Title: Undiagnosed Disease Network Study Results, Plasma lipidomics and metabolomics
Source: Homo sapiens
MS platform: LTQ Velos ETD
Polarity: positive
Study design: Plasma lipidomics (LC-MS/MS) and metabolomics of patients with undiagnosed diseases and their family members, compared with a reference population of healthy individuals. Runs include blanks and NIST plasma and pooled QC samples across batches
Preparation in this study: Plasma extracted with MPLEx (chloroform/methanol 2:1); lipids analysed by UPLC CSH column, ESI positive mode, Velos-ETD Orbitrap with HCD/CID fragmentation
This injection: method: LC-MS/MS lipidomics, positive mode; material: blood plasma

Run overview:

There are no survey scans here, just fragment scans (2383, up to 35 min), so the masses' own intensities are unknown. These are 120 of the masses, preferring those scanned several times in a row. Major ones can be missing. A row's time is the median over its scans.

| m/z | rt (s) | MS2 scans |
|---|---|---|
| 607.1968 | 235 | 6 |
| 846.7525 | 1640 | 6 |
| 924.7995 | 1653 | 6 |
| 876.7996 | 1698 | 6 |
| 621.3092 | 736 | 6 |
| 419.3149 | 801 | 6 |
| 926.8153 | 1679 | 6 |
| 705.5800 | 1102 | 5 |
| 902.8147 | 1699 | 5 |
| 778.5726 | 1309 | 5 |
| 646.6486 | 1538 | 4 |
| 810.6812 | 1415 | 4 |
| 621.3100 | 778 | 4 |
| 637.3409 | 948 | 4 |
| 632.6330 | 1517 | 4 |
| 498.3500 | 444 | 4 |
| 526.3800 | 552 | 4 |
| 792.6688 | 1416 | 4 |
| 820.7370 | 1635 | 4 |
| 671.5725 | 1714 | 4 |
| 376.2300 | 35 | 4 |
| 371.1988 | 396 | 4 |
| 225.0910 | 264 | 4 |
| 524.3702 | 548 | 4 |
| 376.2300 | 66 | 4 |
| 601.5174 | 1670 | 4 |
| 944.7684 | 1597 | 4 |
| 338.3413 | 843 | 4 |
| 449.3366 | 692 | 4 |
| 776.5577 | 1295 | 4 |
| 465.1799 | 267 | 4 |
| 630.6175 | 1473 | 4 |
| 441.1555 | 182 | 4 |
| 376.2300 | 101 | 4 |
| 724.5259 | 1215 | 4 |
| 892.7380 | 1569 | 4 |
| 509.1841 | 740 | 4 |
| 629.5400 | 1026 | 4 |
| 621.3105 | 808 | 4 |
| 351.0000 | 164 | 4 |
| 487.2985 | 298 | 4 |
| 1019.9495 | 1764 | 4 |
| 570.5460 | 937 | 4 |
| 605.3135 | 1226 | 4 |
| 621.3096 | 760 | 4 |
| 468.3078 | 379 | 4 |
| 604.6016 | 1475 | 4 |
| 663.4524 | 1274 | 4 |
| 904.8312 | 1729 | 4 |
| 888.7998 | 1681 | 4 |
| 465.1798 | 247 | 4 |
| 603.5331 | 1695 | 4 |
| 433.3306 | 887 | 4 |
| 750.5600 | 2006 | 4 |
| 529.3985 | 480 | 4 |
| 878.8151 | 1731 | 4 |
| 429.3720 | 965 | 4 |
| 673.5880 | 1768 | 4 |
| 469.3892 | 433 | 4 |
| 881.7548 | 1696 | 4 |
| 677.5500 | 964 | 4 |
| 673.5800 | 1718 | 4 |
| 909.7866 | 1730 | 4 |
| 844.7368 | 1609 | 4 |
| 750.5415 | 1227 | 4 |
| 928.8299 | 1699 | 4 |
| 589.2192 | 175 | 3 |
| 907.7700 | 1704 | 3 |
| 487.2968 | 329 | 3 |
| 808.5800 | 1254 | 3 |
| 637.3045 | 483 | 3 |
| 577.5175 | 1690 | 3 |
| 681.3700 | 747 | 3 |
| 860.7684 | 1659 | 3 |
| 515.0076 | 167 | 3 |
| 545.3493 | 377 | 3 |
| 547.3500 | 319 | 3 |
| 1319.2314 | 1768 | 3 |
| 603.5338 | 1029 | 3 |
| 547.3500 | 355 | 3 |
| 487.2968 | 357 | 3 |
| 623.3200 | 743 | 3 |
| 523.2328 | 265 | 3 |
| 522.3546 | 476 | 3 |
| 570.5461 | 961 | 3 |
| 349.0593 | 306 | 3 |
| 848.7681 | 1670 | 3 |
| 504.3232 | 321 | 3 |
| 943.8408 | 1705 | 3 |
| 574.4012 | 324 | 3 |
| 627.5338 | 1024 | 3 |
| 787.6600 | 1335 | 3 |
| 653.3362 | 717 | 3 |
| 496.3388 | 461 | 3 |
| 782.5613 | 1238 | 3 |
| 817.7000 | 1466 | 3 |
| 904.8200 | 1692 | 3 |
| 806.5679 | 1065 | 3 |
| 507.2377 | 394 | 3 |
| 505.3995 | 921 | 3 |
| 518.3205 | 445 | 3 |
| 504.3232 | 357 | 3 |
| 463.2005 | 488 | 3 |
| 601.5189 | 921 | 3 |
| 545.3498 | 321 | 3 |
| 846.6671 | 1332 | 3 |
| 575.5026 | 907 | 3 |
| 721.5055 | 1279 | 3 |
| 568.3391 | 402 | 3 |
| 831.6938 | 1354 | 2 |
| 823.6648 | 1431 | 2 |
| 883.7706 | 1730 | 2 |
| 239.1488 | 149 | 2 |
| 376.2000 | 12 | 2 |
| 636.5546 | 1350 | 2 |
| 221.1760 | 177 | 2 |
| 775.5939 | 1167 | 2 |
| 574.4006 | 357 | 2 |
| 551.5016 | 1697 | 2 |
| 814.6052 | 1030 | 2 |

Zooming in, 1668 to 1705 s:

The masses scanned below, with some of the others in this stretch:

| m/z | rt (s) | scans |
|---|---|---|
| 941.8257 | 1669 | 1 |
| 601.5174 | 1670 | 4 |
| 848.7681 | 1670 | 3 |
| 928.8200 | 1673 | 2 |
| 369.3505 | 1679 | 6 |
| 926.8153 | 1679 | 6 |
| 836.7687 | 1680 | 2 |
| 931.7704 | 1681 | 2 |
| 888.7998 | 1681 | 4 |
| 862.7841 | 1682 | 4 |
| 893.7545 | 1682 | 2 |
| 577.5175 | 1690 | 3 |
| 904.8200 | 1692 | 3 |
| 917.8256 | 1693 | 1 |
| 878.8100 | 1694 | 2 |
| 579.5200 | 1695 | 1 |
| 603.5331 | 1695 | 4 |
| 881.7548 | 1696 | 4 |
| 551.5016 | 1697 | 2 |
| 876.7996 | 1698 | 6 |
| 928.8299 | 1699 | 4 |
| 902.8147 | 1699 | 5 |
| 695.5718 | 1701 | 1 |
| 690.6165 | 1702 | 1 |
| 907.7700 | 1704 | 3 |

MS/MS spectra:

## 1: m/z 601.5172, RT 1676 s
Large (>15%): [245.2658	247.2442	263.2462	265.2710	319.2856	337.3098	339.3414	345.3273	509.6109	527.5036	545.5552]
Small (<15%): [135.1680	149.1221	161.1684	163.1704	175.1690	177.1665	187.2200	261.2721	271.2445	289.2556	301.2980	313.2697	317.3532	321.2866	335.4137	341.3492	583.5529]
Best ion formula, uncertain: C39H69O4+.

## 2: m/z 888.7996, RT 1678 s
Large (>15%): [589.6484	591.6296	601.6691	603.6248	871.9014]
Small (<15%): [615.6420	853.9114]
Best ion formula, uncertain: C56H106NO6+.

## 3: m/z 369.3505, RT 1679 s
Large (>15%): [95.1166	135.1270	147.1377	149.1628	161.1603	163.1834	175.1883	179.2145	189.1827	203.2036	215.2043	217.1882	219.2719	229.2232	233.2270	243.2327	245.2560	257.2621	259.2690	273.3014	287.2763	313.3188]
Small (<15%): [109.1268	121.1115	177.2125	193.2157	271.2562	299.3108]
Composition C27H45+; not identified further. A better scan would help confirm this. Much of the strong signal is not assigned to this ion.

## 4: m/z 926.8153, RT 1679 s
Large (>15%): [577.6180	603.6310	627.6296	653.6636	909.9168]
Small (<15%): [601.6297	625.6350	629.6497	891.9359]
Best ion formula, uncertain: C59H108NO6+.

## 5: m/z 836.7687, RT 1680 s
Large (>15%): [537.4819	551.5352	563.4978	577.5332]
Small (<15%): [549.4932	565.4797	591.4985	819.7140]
Composition C52H102NO6+; not identified further.

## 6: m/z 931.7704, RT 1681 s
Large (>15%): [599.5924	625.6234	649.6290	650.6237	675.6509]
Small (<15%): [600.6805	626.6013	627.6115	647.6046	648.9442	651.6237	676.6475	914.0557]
Likely formula C59H104O6 ([M+Na]+, ion C59H104NaO6+). Estimated probability 0.90. Class: Glycerolipids. A better scan would help confirm this.
Peaks: m/z 649.6290 C46H81O+; m/z 625.6234 C42H82NaO+

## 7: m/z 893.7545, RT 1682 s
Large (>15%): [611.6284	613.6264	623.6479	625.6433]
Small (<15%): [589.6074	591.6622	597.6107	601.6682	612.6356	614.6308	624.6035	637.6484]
Composition C56H102NaO6+; not identified further. Estimated probability 0.94. Class: Glycerolipids. A better scan would help confirm this.
Peaks: m/z 637.6484 C42H85O3+

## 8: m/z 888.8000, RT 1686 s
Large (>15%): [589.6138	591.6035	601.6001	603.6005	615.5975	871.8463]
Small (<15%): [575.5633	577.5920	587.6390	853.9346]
Composition C56H106NO6+; not identified further. A better scan would help confirm this.

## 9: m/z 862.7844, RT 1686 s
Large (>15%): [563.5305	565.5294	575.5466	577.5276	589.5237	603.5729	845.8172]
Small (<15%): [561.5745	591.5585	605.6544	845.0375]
Best ion formula, uncertain: C54H104NO6+. A better scan would help confirm this.

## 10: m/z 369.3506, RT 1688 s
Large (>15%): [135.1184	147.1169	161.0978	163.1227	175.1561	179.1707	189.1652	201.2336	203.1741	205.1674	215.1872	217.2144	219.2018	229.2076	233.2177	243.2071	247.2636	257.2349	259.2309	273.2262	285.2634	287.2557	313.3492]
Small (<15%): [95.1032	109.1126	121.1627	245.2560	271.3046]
Best ion formula, uncertain: C27H45+. A better scan would help confirm this. Much of the strong signal is not assigned to this ion.

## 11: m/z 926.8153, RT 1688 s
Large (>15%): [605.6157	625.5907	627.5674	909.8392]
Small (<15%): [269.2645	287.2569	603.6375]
Elutes with scan 6, and together they fit one molecule, C59H104O6, as [M+Na]+ there and [M+NH4]+ here. The ion is then C59H108NO6+.

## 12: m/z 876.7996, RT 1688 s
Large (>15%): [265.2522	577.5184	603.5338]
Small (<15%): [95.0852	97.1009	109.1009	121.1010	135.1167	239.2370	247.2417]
Level 3: TG 52:2 | C55H102O6 | [M+NH4]+.
Peaks: m/z 603.5338 C39H71O4+; m/z 577.5184 C37H69O4+; m/z 265.2522 C18H33O+; m/z 247.2417 C18H31+; m/z 239.2370 C16H31O+; m/z 135.1167 C10H15+; m/z 121.1010 C9H13+; m/z 109.1009 C8H13+; m/z 97.1009 C7H13+; m/z 95.0852 C7H11+

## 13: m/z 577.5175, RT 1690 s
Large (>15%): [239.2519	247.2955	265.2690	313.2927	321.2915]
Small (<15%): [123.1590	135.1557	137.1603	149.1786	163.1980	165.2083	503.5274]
Composition C37H69O4+; not identified further. A better scan would help confirm this.

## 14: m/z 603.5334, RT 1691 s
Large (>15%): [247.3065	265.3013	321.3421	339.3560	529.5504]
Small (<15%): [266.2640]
Best ion formula, uncertain: C39H71O4+. A better scan would help confirm this.

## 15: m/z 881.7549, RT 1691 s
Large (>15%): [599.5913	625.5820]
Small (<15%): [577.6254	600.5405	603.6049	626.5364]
Appears at about the same time as scan 12, and together they fit one molecule, C55H102O6, as [M+NH4]+ there and [M+Na]+ here. That would make the ion C55H102NaO6+.

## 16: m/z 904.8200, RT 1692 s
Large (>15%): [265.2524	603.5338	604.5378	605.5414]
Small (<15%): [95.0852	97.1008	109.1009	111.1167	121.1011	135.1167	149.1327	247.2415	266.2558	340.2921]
Composition C57H108NO6+; not identified further. What was isolated is the M+2 isotope of that ion.

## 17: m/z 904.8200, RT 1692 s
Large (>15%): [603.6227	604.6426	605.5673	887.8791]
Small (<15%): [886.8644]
Best ion formula, uncertain: C57H108NO6+. What was isolated is the M+2 isotope of that ion.

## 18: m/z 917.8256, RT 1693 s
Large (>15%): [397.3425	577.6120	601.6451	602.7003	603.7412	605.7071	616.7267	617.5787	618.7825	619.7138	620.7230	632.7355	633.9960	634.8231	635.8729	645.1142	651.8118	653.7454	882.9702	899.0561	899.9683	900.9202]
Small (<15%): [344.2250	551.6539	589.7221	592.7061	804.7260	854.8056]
Best ion formula, uncertain: C57H109N2O6+. A better scan would help confirm this.

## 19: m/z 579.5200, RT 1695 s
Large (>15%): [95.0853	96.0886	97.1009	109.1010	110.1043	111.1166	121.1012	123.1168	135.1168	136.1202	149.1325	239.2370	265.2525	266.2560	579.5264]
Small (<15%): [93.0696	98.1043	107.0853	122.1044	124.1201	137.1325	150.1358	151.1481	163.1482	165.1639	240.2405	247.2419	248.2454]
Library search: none. Formula: undetermined. Small ions: 165.1639 C12H21+, 163.1482 C12H19+, 151.1481 C11H19+, 149.1325 C11H17+, 137.1325 C10H17+, 135.1168 C10H15+, 123.1168 C9H15+, 121.1012 C9H13+, 111.1166 C8H15+, 109.1010 C8H13+, 107.0853 C8H11+, 97.1009 C7H13+, 95.0853 C7H11+, 93.0696 C7H9+.

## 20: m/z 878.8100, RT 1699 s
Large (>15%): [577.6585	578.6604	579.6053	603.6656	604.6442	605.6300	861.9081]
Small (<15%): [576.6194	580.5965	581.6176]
Best ion formula, uncertain: C55H106NO6+. What was isolated is the M+2 isotope of that ion. Estimated probability 0.60.

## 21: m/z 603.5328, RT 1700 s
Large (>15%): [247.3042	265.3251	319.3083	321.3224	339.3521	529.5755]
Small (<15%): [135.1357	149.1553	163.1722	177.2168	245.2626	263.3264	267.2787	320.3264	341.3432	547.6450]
Best ion formula, uncertain: C39H71O4+. A better scan would help confirm this.

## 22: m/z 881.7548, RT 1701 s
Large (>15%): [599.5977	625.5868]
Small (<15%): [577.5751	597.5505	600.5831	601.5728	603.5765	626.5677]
This mass peaks at the same time as that of scan 12, and the two masses fit one molecule, C55H102O6, as [M+NH4]+ there and [M+Na]+ here. So this ion is probably C55H102NaO6+.
Peaks: m/z 625.5868 C41H78NaO2+; m/z 599.5977 C38H79O4+

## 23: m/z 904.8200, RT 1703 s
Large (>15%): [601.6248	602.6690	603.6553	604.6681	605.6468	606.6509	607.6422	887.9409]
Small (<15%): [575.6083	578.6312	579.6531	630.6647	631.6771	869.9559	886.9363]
Best ion formula, uncertain: C57H108NO6+. What was isolated is the M+2 isotope of that ion.

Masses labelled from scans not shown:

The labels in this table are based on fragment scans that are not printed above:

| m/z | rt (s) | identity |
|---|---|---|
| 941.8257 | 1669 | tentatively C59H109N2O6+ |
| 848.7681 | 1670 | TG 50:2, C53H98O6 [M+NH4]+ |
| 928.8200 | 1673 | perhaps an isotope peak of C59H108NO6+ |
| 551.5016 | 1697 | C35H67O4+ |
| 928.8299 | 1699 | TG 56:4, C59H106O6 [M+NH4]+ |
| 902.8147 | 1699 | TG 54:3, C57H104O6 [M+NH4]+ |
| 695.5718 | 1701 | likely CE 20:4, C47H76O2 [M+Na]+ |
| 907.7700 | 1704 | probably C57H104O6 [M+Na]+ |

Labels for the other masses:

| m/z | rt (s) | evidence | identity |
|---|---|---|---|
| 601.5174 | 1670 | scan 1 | tentatively C39H69O4+ |
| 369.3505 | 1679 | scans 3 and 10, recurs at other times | probably C27H45+ (the spectrum may be mixed) (perhaps background, or a peak's tail) |
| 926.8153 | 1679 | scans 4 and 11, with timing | probably [M+NH4]+ of the molecule that gives 931.7704 (C59H104O6) |
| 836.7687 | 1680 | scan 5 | probably C52H102NO6+ |
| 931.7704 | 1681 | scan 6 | probably C59H104O6 [M+Na]+ |
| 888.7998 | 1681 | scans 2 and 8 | tentatively C56H106NO6+ |
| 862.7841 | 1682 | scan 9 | tentatively C54H104NO6+ |
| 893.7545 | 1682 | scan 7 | probably C56H102NaO6+ |
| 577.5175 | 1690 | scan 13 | probably C37H69O4+ |
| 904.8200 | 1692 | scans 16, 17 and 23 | perhaps an isotope peak of C57H108NO6+ |
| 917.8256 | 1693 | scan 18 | tentatively C57H109N2O6+ |
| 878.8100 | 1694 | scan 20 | perhaps an isotope peak of C55H106NO6+ |
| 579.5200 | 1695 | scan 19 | unassigned |
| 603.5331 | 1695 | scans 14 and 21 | tentatively C39H71O4+ |
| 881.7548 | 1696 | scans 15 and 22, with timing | probably [M+Na]+ of the molecule that gives 876.7996 (TG 52:2) |
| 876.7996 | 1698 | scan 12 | TG 52:2, C55H102O6 [M+NH4]+ |
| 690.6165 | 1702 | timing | probably [M+NH4]+ of the molecule that gives 695.5718 (likely CE 20:4) |

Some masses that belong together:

- At 1681 s, 2 masses probably come from one molecule, C59H104O6: 931.7704 [M+Na]+ and 926.8153 [M+NH4]+.
- At 1698 s, 2 masses probably come from one molecule, TG 52:2 (C55H102O6): 876.7996 [M+NH4]+ and 881.7548 [M+Na]+.
- At 1701 s, 2 masses probably come from one molecule, likely CE 20:4 (C47H76O2): 695.5718 [M+Na]+ and 690.6165 [M+NH4]+.